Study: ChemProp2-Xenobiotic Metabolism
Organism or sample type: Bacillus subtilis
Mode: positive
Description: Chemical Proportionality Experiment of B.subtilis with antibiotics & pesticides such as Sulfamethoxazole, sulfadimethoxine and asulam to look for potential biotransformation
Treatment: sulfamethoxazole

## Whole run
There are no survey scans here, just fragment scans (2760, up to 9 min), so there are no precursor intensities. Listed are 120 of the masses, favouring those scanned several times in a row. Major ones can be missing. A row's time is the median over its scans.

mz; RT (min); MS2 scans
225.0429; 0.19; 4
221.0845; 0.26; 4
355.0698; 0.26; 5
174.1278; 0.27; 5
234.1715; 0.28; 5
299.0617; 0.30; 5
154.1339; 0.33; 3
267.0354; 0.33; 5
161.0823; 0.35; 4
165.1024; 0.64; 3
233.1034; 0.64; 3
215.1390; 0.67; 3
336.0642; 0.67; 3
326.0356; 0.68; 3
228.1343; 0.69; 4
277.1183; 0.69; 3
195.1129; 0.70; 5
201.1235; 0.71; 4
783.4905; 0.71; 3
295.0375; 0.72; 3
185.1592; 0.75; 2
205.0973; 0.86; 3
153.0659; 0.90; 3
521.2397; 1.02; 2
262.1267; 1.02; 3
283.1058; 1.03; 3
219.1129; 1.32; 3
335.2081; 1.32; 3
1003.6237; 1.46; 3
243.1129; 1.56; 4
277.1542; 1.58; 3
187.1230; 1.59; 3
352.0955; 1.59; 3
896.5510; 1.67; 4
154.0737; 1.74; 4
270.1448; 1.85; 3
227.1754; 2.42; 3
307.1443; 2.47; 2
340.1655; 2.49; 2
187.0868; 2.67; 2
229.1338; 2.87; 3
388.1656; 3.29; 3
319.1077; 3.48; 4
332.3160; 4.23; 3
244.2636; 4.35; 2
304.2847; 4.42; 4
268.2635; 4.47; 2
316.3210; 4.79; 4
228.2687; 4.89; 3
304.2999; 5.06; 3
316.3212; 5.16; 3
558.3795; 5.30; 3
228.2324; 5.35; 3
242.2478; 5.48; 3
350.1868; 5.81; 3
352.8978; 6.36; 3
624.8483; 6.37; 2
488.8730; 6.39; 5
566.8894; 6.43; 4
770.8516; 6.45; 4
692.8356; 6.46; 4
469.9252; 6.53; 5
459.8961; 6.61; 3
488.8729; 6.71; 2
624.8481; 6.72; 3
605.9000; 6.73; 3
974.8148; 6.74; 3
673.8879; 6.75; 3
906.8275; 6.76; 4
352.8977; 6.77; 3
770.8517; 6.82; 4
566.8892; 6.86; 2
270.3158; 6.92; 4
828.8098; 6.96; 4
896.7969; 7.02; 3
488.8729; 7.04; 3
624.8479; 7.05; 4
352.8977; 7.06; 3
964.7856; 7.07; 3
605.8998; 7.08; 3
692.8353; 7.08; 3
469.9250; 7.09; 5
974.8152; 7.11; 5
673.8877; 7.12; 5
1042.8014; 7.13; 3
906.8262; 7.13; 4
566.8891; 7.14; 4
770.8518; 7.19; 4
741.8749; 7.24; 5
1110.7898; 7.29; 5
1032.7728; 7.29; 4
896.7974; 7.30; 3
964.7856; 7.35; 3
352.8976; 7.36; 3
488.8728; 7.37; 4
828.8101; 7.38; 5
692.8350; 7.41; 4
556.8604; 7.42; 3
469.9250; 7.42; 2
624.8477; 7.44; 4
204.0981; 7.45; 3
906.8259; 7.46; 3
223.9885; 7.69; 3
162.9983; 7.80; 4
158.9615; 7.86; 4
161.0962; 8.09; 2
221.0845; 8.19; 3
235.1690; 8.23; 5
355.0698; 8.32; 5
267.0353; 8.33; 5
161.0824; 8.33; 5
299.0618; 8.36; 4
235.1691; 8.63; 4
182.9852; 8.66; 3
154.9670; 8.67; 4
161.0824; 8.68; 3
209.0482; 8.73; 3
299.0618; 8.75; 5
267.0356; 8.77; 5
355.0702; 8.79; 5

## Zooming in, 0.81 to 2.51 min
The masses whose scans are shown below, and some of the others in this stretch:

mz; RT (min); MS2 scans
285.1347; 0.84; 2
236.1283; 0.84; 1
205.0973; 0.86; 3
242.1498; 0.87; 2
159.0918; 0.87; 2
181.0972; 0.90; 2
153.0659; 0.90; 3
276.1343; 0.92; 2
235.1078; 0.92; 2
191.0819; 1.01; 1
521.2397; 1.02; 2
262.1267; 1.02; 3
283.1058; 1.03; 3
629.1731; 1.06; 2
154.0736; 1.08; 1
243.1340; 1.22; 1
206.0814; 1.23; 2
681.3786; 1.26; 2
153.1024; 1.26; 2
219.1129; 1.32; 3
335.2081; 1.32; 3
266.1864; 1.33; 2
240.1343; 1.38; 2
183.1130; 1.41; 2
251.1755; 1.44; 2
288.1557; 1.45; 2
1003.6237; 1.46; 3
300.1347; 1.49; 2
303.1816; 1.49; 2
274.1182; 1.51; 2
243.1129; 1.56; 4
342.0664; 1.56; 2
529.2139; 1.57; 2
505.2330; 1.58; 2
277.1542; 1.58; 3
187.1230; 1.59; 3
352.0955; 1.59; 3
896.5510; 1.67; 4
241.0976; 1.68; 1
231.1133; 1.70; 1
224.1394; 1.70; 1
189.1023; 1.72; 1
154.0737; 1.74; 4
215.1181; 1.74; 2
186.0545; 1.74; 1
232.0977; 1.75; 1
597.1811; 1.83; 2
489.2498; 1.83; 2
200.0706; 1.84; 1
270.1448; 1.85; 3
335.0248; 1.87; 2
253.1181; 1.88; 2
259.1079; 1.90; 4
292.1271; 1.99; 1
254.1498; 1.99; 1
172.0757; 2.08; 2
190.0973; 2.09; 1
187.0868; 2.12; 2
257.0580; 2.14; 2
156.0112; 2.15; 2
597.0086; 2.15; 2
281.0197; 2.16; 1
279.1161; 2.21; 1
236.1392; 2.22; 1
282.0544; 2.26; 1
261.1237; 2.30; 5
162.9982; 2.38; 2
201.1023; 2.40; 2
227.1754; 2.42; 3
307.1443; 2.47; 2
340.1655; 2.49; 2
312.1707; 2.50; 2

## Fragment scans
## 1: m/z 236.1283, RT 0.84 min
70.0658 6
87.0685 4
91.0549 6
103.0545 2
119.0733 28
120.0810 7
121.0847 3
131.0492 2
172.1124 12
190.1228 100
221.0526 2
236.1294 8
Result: Ion C13H18NO3+, likely [M+H]+ of C13H17NO3; structure open. (p = 1.00). Likely class: Carboxylic acids and derivatives.
Candidates for C13H17NO3 [M+H]+, with the chance of each:
  0.19 CC(=O)C(C)NC(Cc1ccccc1)C(=O)O (in silico)
  0.81 other
Assigned peaks:
  236.1294: precursor
  190.1228: C12H16NO+ (loss of CH2O2)
  172.1124: C12H14N+ (loss of CH2O2 + H2O)
  120.0810: C8H10N+
  119.0733: C8H9N+•
  91.0549: C7H7+
  70.0658: C4H8N+

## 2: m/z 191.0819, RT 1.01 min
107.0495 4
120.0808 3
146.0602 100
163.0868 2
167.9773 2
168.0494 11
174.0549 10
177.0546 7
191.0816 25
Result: Ion formula C10H11N2O2+; adduct and structure open. (p = 1.00).
Candidates for C10H10N2O2 [M+H]+, with the chance of each:
  0.18 2-(2-hydroxy-3H-indol-3-yl)acetamide, NC(=O)CC1C(O)=Nc2ccccc21
  0.05 2-hydroxy-3,4-dihydroquinoline-4-carboxamide, NC(=O)C1CC(O)=Nc2ccccc21
  0.77 other
Assigned peaks:
  191.0816: precursor
  174.0549: C10H8NO2+ (loss of NH3)
  146.0602: C9H8NO+ (loss of CH3NO)

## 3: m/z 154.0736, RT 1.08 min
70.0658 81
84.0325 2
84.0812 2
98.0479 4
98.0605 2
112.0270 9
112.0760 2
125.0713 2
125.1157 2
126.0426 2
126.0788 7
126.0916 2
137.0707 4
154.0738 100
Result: Precursor loses C3H6 to 112.0270. Fragments with one fitting formula: 137.0707 C7H9N2O+. No formula scored well. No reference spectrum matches.

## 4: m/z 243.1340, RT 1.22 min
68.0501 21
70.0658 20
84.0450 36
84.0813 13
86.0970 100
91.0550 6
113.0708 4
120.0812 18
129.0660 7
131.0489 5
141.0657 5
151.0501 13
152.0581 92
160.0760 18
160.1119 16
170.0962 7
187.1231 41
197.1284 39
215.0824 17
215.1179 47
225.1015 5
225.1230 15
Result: Ion C11H19N2O4+, likely [M+H]+ of C11H18N2O4; structure open. (p = 0.97).
Assigned peaks:
  225.1230: C11H17N2O3+ (loss of H2O)
  197.1284: C10H17N2O2+ (loss of CH2O2)
  160.0760: C10H10NO+
  152.0581: C7H8N2O2+•
  141.0657: C6H9N2O2+
  131.0489: C9H7O+
  129.0660: C5H9N2O2+
  120.0812: C8H10N+
  91.0550: C7H7+
  86.0970: C5H12N+
  84.0813: C5H10N+
  84.0450: C4H6NO+
  70.0658: C4H8N+
  68.0501: C4H6N+

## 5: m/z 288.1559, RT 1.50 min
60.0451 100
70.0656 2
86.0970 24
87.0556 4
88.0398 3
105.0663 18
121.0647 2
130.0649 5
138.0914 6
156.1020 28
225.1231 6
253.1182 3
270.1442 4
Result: Ion formula C12H22N3O5+; adduct and structure open. Another ion of the same compound would help confirm this. (p = 0.90).
Assigned peaks:
  225.1231: C11H17N2O3+ (loss of CH5NO2)
  156.1020: C8H14NO2+
  138.0914: C8H12NO+
  130.0649: C9H8N+
  105.0663: C3H9N2O2+
  86.0970: C5H12N+
  60.0451: C2H6NO+

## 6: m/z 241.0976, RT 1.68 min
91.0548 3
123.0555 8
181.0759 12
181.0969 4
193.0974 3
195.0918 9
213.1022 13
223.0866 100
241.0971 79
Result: Ion formula C14H13N2O2+; adduct and structure open. (p = 1.00).
Assigned peaks:
  241.0971: precursor
  223.0866: C14H11N2O+ (loss of H2O)
  213.1022: C13H13N2O+ (loss of CO)
  195.0918: C13H11N2+ (loss of CH2O2)
  181.0759: C12H9N2+ (loss of C2H4O2)
  123.0555: C6H7N2O+

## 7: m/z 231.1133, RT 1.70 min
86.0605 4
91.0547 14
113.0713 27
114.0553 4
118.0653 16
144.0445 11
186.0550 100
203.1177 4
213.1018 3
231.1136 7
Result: Ion formula C13H15N2O2+; adduct and structure open. (p = 0.99).
Assigned peaks:
  231.1136: precursor
  186.0550: C11H8NO2+ (loss of C2H7N)
  144.0445: C9H6NO+ (loss of C4H9NO)
  118.0653: C8H8N+
  113.0713: C5H9N2O+
  91.0547: C7H7+

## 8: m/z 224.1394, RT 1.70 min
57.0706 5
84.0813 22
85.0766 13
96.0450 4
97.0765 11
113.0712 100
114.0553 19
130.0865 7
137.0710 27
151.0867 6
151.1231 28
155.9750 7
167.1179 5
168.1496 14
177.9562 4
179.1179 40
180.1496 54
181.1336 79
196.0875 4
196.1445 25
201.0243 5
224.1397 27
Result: Ion formula C11H18N3O2+; adduct and structure open. (p = 0.93).
Assigned peaks:
  224.1397: precursor
  196.1445: C10H18N3O+ (loss of CO)
  181.1336: C10H17N2O+ (loss of HNCO)
  180.1496: C10H18N3+ (loss of CO2)
  179.1179: C10H15N2O+ (loss of CH3NO)
  168.1496: C9H18N3+ (loss of C2O2)
  167.1179: C9H15N2O+ (loss of C2H3NO)
  151.1231: C9H15N2+ (loss of C2H3NO2)
  151.0867: C8H11N2O+ (loss of C3H7NO)
  137.0710: C7H9N2O+ (loss of C4H9NO)
  130.0865: C6H12NO2+ (loss of C5H6N2)
  114.0553: C5H8NO2+
  113.0712: C5H9N2O+
  97.0765: C5H9N2+
  96.0450: C5H6NO+
  85.0766: C4H9N2+
  84.0813: C5H10N+
  57.0706: C4H9+

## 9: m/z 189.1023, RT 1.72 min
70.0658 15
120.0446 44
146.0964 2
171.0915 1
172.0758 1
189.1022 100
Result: Ion C11H13N2O+, likely [M+H]+ of C11H12N2O; structure open. (p = 0.93).
Candidates for C11H12N2O [M+H]+, with the chance of each:
  0.49 1,2,3,9-tetrahydropyrrolo[2,1-b]quinazolin-9-ol, OC1c2ccccc2N=C2CCCN21
  0.06 2-propan-2-yl-3H-quinazolin-4-one, CC(C)c1nc2ccccc2c(=O)[nH]1
  0.45 other
Assigned peaks:
  189.1022: precursor
  146.0964: C10H12N+ (loss of HNCO)
  120.0446: C7H6NO+ (loss of C4H7N)
  70.0658: C4H8N+

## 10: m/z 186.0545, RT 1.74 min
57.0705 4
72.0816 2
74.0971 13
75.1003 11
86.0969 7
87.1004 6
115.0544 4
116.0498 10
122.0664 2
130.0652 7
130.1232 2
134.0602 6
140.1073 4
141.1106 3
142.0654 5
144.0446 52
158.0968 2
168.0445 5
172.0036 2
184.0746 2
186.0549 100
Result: Ion formula C11H8NO2+; adduct and structure open. (p = 1.00).
Assigned peaks:
  186.0549: precursor
  168.0445: C11H6NO+ (loss of H2O)
  144.0446: C9H6NO+ (loss of C2H2O)
  142.0654: C10H8N+ (loss of CO2)
  130.0652: C9H8N+ (loss of C2O2)
  116.0498: C8H6N+ (loss of C3H2O2)
  115.0544: C9H7+ (loss of C2HNO2)

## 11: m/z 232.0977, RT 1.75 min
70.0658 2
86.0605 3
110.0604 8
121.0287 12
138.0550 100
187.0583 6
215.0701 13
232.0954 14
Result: Ion formula C13H14NO3+; adduct and structure open. (p = 0.99).
Candidates for C13H13NO3 [M+H]+, with the chance of each:
  0.14 O=C1NCCC=C1CC(=O)c1ccc(O)cc1
  0.86 other
Assigned peaks:
  232.0954: precursor
  215.0701: C13H11O3+ (loss of NH3)
  138.0550: C7H8NO2+ (loss of C6H6O)
  121.0287: C7H5O2+
  110.0604: C6H8NO+

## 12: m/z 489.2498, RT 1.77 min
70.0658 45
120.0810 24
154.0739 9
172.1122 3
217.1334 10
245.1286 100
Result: Ion formula C28H33N4O4+; adduct and structure open. (p = 1.00). Likely class: Carboxylic acids and derivatives.
Assigned peaks:
  245.1286: C14H17N2O2+
  217.1334: C13H17N2O+
  120.0810: C8H10N+
  70.0658: C4H8N+

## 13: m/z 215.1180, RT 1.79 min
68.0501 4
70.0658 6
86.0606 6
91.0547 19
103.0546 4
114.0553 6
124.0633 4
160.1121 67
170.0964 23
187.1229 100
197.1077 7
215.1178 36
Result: Ion formula C13H15N2O+; adduct and structure open. (p = 0.97).
Assigned peaks:
  215.1178: precursor
  197.1077: C13H13N2+ (loss of H2O)
  187.1229: C12H15N2+ (loss of CO)
  170.0964: C12H12N+ (loss of CH3NO)
  160.1121: C11H14N+ (loss of C2HNO)
  91.0547: C7H7+
  86.0606: C4H8NO+
  70.0658: C4H8N+
  68.0501: C4H6N+

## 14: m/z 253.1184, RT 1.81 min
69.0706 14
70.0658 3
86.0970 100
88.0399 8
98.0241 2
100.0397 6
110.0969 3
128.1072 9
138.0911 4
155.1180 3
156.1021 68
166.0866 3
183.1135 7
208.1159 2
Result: Ion formula C12H17N2O4+; adduct and structure open. (p = 0.98). Likely class: Carboxylic acids and derivatives.
Assigned peaks:
  183.1135: C9H15N2O2+ (loss of C3H2O2)
  156.1021: C8H14NO2+ (loss of C4H3NO2)
  138.0911: C8H12NO+
  128.1072: C7H14NO+
  100.0397: C4H6NO2+
  88.0399: C3H6NO2+
  86.0970: C5H12N+
  69.0706: C5H9+

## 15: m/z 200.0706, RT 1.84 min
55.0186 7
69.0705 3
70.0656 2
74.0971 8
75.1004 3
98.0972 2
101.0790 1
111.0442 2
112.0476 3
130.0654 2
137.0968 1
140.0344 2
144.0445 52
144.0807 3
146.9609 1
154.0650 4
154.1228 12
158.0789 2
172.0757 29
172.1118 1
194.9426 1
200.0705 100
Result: Tentatively 4-(1H-indol-3-yl)-4-oxobutanoic acid, O=C(O)CCC(=O)c1c[nH]c2ccccc12 (C12H11NO3, [M+H-H2O]+). (p = 0.52).
Candidates for C12H11NO3 [M+H-H2O]+, with the chance of each:
  0.52 4-(1H-indol-3-yl)-4-oxobutanoic acid, O=C(O)CCC(=O)c1c[nH]c2ccccc12
  0.48 other
Assigned peaks:
  200.0705: precursor
  172.0757: C11H10NO+ (loss of CO)
  154.0650: C11H8N+ (loss of CH2O2)
  144.0807: C10H10N+ (loss of C2O2)
  144.0445: C9H6NO+ (loss of C3H4O)
  130.0654: C9H8N+ (loss of C3H2O2)
  55.0186: C3H3O+

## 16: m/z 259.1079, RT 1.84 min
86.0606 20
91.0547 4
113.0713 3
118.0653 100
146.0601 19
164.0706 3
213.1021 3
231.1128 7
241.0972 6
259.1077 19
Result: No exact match. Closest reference: cyclo(-L-Phe-D-6-Hyp), O=C1C(Cc2ccccc2)NC(=O)C2(O)CCCN12 ([M+H]+ 261.1234), shifted by -2.0157 (-H2). (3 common, 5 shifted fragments) That gives C14H14N2O3 ([M+H]+). The formula is firmer than the structure.
Assigned peaks:
  259.1077: precursor
  241.0972: C14H13N2O2+ (loss of H2O)
  231.1128: C13H15N2O2+ (loss of CO)
  213.1021: C13H13N2O+ (loss of CH2O2)
  146.0601: C9H8NO+
  118.0653: C8H8N+
  113.0713: C5H9N2O+
  91.0547: C7H7+
  86.0606: C4H8NO+

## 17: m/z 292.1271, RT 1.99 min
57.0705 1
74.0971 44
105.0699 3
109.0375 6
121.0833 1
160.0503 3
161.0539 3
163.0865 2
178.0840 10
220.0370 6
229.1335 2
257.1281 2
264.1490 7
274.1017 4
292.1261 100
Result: Ion formula C12H19N3NaO4+; adduct and structure open. (p = 0.93). Likely class: Carboxylic acids and derivatives. Another ion of the same compound would help confirm this.
Assigned peaks:
  292.1261: precursor
  178.0840: C8H13NNaO2+
  161.0539: C3H10N2NaO4+
  160.0503: C8H6N3O+
  109.0375: C3H6N2NaO+
  105.0699: C8H9+
  74.0971: C4H12N+

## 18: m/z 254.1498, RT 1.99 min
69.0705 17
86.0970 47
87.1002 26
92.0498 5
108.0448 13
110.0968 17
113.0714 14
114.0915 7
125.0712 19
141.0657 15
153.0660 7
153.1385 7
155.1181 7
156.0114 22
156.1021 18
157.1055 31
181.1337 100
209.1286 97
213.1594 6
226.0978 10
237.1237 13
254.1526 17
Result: Best ion formula, uncertain: C12H20N3O3+. Another ion of the same compound would help confirm this. (p = 0.59).
Assigned peaks:
  254.1526: precursor
  237.1237: C12H17N2O3+ (loss of NH3)
  209.1286: C11H17N2O2+ (loss of CH3NO)
  181.1337: C10H17N2O+ (loss of C2H3NO2)
  156.1021: C8H14NO2+ (loss of C4H6N2O)
  155.1181: C8H15N2O+ (loss of C4H5NO2)
  153.1385: C9H17N2+
  153.0660: C7H9N2O2+
  141.0657: C6H9N2O2+
  125.0712: C6H9N2O+
  114.0915: C6H12NO+
  113.0714: C5H9N2O+
  110.0968: C7H12N+
  108.0448: C6H6NO+
  92.0498: C6H6N+
  86.0970: C5H12N+
  69.0705: C5H9+

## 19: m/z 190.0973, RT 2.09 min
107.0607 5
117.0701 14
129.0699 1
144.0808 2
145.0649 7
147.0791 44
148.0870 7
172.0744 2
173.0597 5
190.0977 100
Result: Ion C10H12N3O+, likely [M+H]+ of C10H11N3O; structure open. (p = 0.99).
Assigned peaks:
  190.0977: precursor
  148.0870: C8H10N3+ (loss of C2H2O)
  147.0791: C8H9N3+•
  117.0701: C9H9+ (loss of CH3N3O)
  107.0607: C6H7N2+ (loss of C4H5NO)

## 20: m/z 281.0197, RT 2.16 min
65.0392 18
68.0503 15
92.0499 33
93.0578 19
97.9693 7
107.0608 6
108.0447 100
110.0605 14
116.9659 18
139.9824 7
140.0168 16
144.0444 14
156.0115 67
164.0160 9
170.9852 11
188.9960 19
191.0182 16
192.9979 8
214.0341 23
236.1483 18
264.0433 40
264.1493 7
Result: Fragments with one fitting formula: 65.0392 C5H5+. No formula scored well. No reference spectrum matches.

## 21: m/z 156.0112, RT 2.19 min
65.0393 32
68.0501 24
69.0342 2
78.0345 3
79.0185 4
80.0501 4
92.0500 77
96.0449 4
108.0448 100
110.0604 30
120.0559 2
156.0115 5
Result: Best structure, with high confidence: Sulfanilic acid, Nc1ccc(S(=O)(=O)O)cc1 (C6H7NO3S, [M+H-H2O]+). (p = 0.99). Likely class: Benzene and substituted derivatives.
Candidates for C6H7NO3S [M+H-H2O]+, with the chance of each:
  0.99 Sulfanilic acid, Nc1ccc(S(=O)(=O)O)cc1
  0.01 other
Assigned peaks:
  156.0115: precursor
  108.0448: C6H6NO+ (loss of OS)
  92.0500: C6H6N+ (piece *c1ccc(N)cc1)
  80.0501: C5H6N+ (loss of CO2S)
  68.0501: C4H6N+ (loss of C2O2S)
  65.0393: C5H5+ (loss of CHNO2S)

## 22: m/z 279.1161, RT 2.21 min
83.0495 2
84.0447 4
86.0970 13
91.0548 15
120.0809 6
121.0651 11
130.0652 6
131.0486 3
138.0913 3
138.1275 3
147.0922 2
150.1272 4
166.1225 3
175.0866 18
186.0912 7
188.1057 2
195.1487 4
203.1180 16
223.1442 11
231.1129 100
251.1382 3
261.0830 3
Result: Ion C14H19N2O2S+, likely [M+H]+ of C14H18N2O2S; structure open. (p = 0.89). Likely class: Carboxylic acids and derivatives.
Candidates for C14H18N2O2S [M+H]+, with the chance of each:
  0.11 3-benzyl-6-(2-methylsulfanylethyl)piperazine-2,5-dione, CSCCC1NC(=O)C(Cc2ccccc2)NC1=O (in silico)
  0.89 other
Assigned peaks:
  231.1129: C13H15N2O2+ (loss of CH4S)
  203.1180: C12H15N2O+ (loss of C2H4OS)
  186.0912: C12H12NO+ (loss of C2H7NOS)
  175.0866: C10H11N2O+
  150.1272: C10H16N+
  130.0652: C9H8N+
  121.0651: C8H9O+
  120.0809: C8H10N+
  91.0548: C7H7+
  86.0970: C5H12N+

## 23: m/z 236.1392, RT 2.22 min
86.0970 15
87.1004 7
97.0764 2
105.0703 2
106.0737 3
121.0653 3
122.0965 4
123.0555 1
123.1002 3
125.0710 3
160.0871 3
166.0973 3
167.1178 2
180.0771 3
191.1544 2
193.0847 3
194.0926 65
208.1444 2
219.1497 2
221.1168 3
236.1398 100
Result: Ion formula C12H18N3O2+; adduct and structure open. (p = 0.95).
Assigned peaks:
  236.1398: precursor
  194.0926: C9H12N3O2+ (loss of C3H6)
  180.0771: C8H10N3O2+ (loss of C4H8)
  166.0973: C8H12N3O+ (loss of C4H6O)
  160.0871: C9H10N3+ (loss of C3H8O2)
  125.0710: C6H9N2O+
  122.0965: C8H12N+
  86.0970: C5H12N+

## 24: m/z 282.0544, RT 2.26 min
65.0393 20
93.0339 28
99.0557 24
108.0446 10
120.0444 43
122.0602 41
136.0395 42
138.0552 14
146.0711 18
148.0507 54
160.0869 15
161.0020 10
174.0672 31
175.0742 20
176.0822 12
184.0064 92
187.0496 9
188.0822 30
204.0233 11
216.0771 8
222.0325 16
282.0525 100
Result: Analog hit: Acetyl-sulfamethoxazole | CC(=O)Nc1ccc(S(=O)(=O)Nc2cc(C)on2)cc1 | [M+H]+ | delta -14.0157 | -CH2. (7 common, 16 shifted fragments) Formula C11H11N3O4S, [M+H]+. Suggests one CH2 fewer (demethylated form or lower homolog). The link is tentative.
Assigned peaks:
  282.0525: precursor
  216.0771: C11H10N3O2+ (loss of H2O2S)
  204.0233: C9H6N3OS+ (loss of C2H6O3)
  188.0822: C10H10N3O+ (loss of CH2O3S)
  187.0496: C10H7N2O2+ (loss of CH5NO2S)
  184.0064: C7H6NO3S+ (loss of C4H6N2O)
  176.0822: C9H10N3O+
  175.0742: C9H9N3O+•
  174.0672: C9H8N3O+
  161.0020: C4H5N2O3S+
  160.0869: C9H10N3+
  148.0507: C7H6N3O+
  146.0711: C8H8N3+
  138.0552: C7H8NO2+
  136.0395: C7H6NO2+
  122.0602: C7H8NO+
  120.0444: C7H6NO+
  108.0446: C6H6NO+
  99.0557: C4H7N2O+
  93.0339: C6H5O+
  65.0393: C5H5+

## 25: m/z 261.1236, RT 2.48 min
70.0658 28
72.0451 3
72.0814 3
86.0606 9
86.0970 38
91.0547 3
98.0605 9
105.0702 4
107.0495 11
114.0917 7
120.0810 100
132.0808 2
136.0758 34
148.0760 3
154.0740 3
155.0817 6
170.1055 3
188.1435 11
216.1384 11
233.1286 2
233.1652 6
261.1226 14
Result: Likely cyclo(tyrosyl-prolyl), O=C1NC(Cc2ccc(O)cc2)C(=O)N2CCCC12 or a close isomer (C14H16N2O3, [M+H]+). (p = 0.88). Likely class: Carboxylic acids and derivatives.
Assigned peaks:
  261.1226: precursor
  155.0817: C7H11N2O2+
  136.0758: C8H10NO+
  120.0810: C8H10N+
  114.0917: C6H12NO+
  107.0495: C7H7O+
  105.0702: C8H9+
  98.0605: C5H8NO+
  86.0970: C5H12N+
  86.0606: C4H8NO+
  70.0658: C4H8N+

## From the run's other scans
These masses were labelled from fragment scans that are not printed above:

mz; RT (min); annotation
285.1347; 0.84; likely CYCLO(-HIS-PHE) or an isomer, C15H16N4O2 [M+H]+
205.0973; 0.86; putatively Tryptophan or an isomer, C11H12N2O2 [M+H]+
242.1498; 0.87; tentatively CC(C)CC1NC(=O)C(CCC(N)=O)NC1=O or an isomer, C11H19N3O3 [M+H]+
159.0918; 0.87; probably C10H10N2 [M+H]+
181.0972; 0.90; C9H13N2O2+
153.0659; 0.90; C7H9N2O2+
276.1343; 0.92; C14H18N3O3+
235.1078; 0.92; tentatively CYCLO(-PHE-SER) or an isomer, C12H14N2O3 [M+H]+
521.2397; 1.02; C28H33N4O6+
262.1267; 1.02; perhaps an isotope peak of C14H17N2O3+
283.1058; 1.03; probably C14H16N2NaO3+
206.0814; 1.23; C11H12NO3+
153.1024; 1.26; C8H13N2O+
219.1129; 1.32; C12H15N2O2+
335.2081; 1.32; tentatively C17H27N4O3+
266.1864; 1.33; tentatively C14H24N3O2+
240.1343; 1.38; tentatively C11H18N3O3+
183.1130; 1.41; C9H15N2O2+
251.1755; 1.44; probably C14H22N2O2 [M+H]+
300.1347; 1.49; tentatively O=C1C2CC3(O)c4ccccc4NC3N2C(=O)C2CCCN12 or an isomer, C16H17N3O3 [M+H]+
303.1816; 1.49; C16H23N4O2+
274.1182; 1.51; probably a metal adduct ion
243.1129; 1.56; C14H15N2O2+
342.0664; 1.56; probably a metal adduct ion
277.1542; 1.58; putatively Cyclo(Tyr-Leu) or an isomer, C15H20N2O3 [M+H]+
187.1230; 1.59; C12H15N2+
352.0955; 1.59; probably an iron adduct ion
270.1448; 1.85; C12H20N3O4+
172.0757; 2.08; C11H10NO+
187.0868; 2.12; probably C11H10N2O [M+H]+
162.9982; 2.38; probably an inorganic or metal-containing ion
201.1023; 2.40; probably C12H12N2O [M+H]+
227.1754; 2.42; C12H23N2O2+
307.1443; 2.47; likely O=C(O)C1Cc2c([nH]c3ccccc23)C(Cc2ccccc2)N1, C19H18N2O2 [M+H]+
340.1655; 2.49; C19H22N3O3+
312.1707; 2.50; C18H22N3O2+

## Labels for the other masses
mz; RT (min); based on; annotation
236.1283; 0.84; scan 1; probably C13H17NO3 [M+H]+
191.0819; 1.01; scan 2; C10H11N2O2+
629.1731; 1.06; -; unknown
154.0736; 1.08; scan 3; unknown
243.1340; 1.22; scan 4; probably C11H18N2O4 [M+H]+
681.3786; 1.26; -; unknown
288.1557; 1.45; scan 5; probably C12H22N3O5+
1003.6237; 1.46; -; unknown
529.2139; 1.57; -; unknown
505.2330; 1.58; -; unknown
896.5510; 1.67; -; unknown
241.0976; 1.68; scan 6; C14H13N2O2+
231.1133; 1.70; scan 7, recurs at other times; C13H15N2O2+ (perhaps background, or a peak's tail)
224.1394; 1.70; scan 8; C11H18N3O2+
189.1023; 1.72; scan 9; probably C11H12N2O [M+H]+
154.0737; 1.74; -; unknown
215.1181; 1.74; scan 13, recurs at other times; C13H15N2O+ (perhaps background, or a peak's tail)
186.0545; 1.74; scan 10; C11H8NO2+
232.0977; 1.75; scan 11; C13H14NO3+
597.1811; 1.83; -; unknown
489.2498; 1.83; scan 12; C28H33N4O4+
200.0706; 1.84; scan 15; tentatively 4-(1H-indol-3-yl)-4-oxobutanoic acid, C12H11NO3 [M+H-H2O]+
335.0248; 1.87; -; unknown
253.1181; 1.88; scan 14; C12H17N2O4+
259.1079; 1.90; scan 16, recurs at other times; probably C14H14N2O3 [M+H]+ (perhaps background, or a peak's tail)
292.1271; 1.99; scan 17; probably C12H19N3NaO4+
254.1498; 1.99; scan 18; tentatively C12H20N3O3+
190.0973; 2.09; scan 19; probably C10H11N3O [M+H]+
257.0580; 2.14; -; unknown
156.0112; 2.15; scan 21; Sulfanilic acid, C6H7NO3S [M+H-H2O]+, usually a lab contaminant
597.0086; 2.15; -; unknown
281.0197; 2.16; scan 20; unknown
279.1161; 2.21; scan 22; probably C14H18N2O2S [M+H]+
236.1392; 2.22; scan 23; C12H18N3O2+
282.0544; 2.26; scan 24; probably C11H11N3O4S [M+H]+
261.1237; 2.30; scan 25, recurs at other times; likely cyclo(tyrosyl-prolyl) or an isomer, C14H16N2O3 [M+H]+ (perhaps background, or a peak's tail)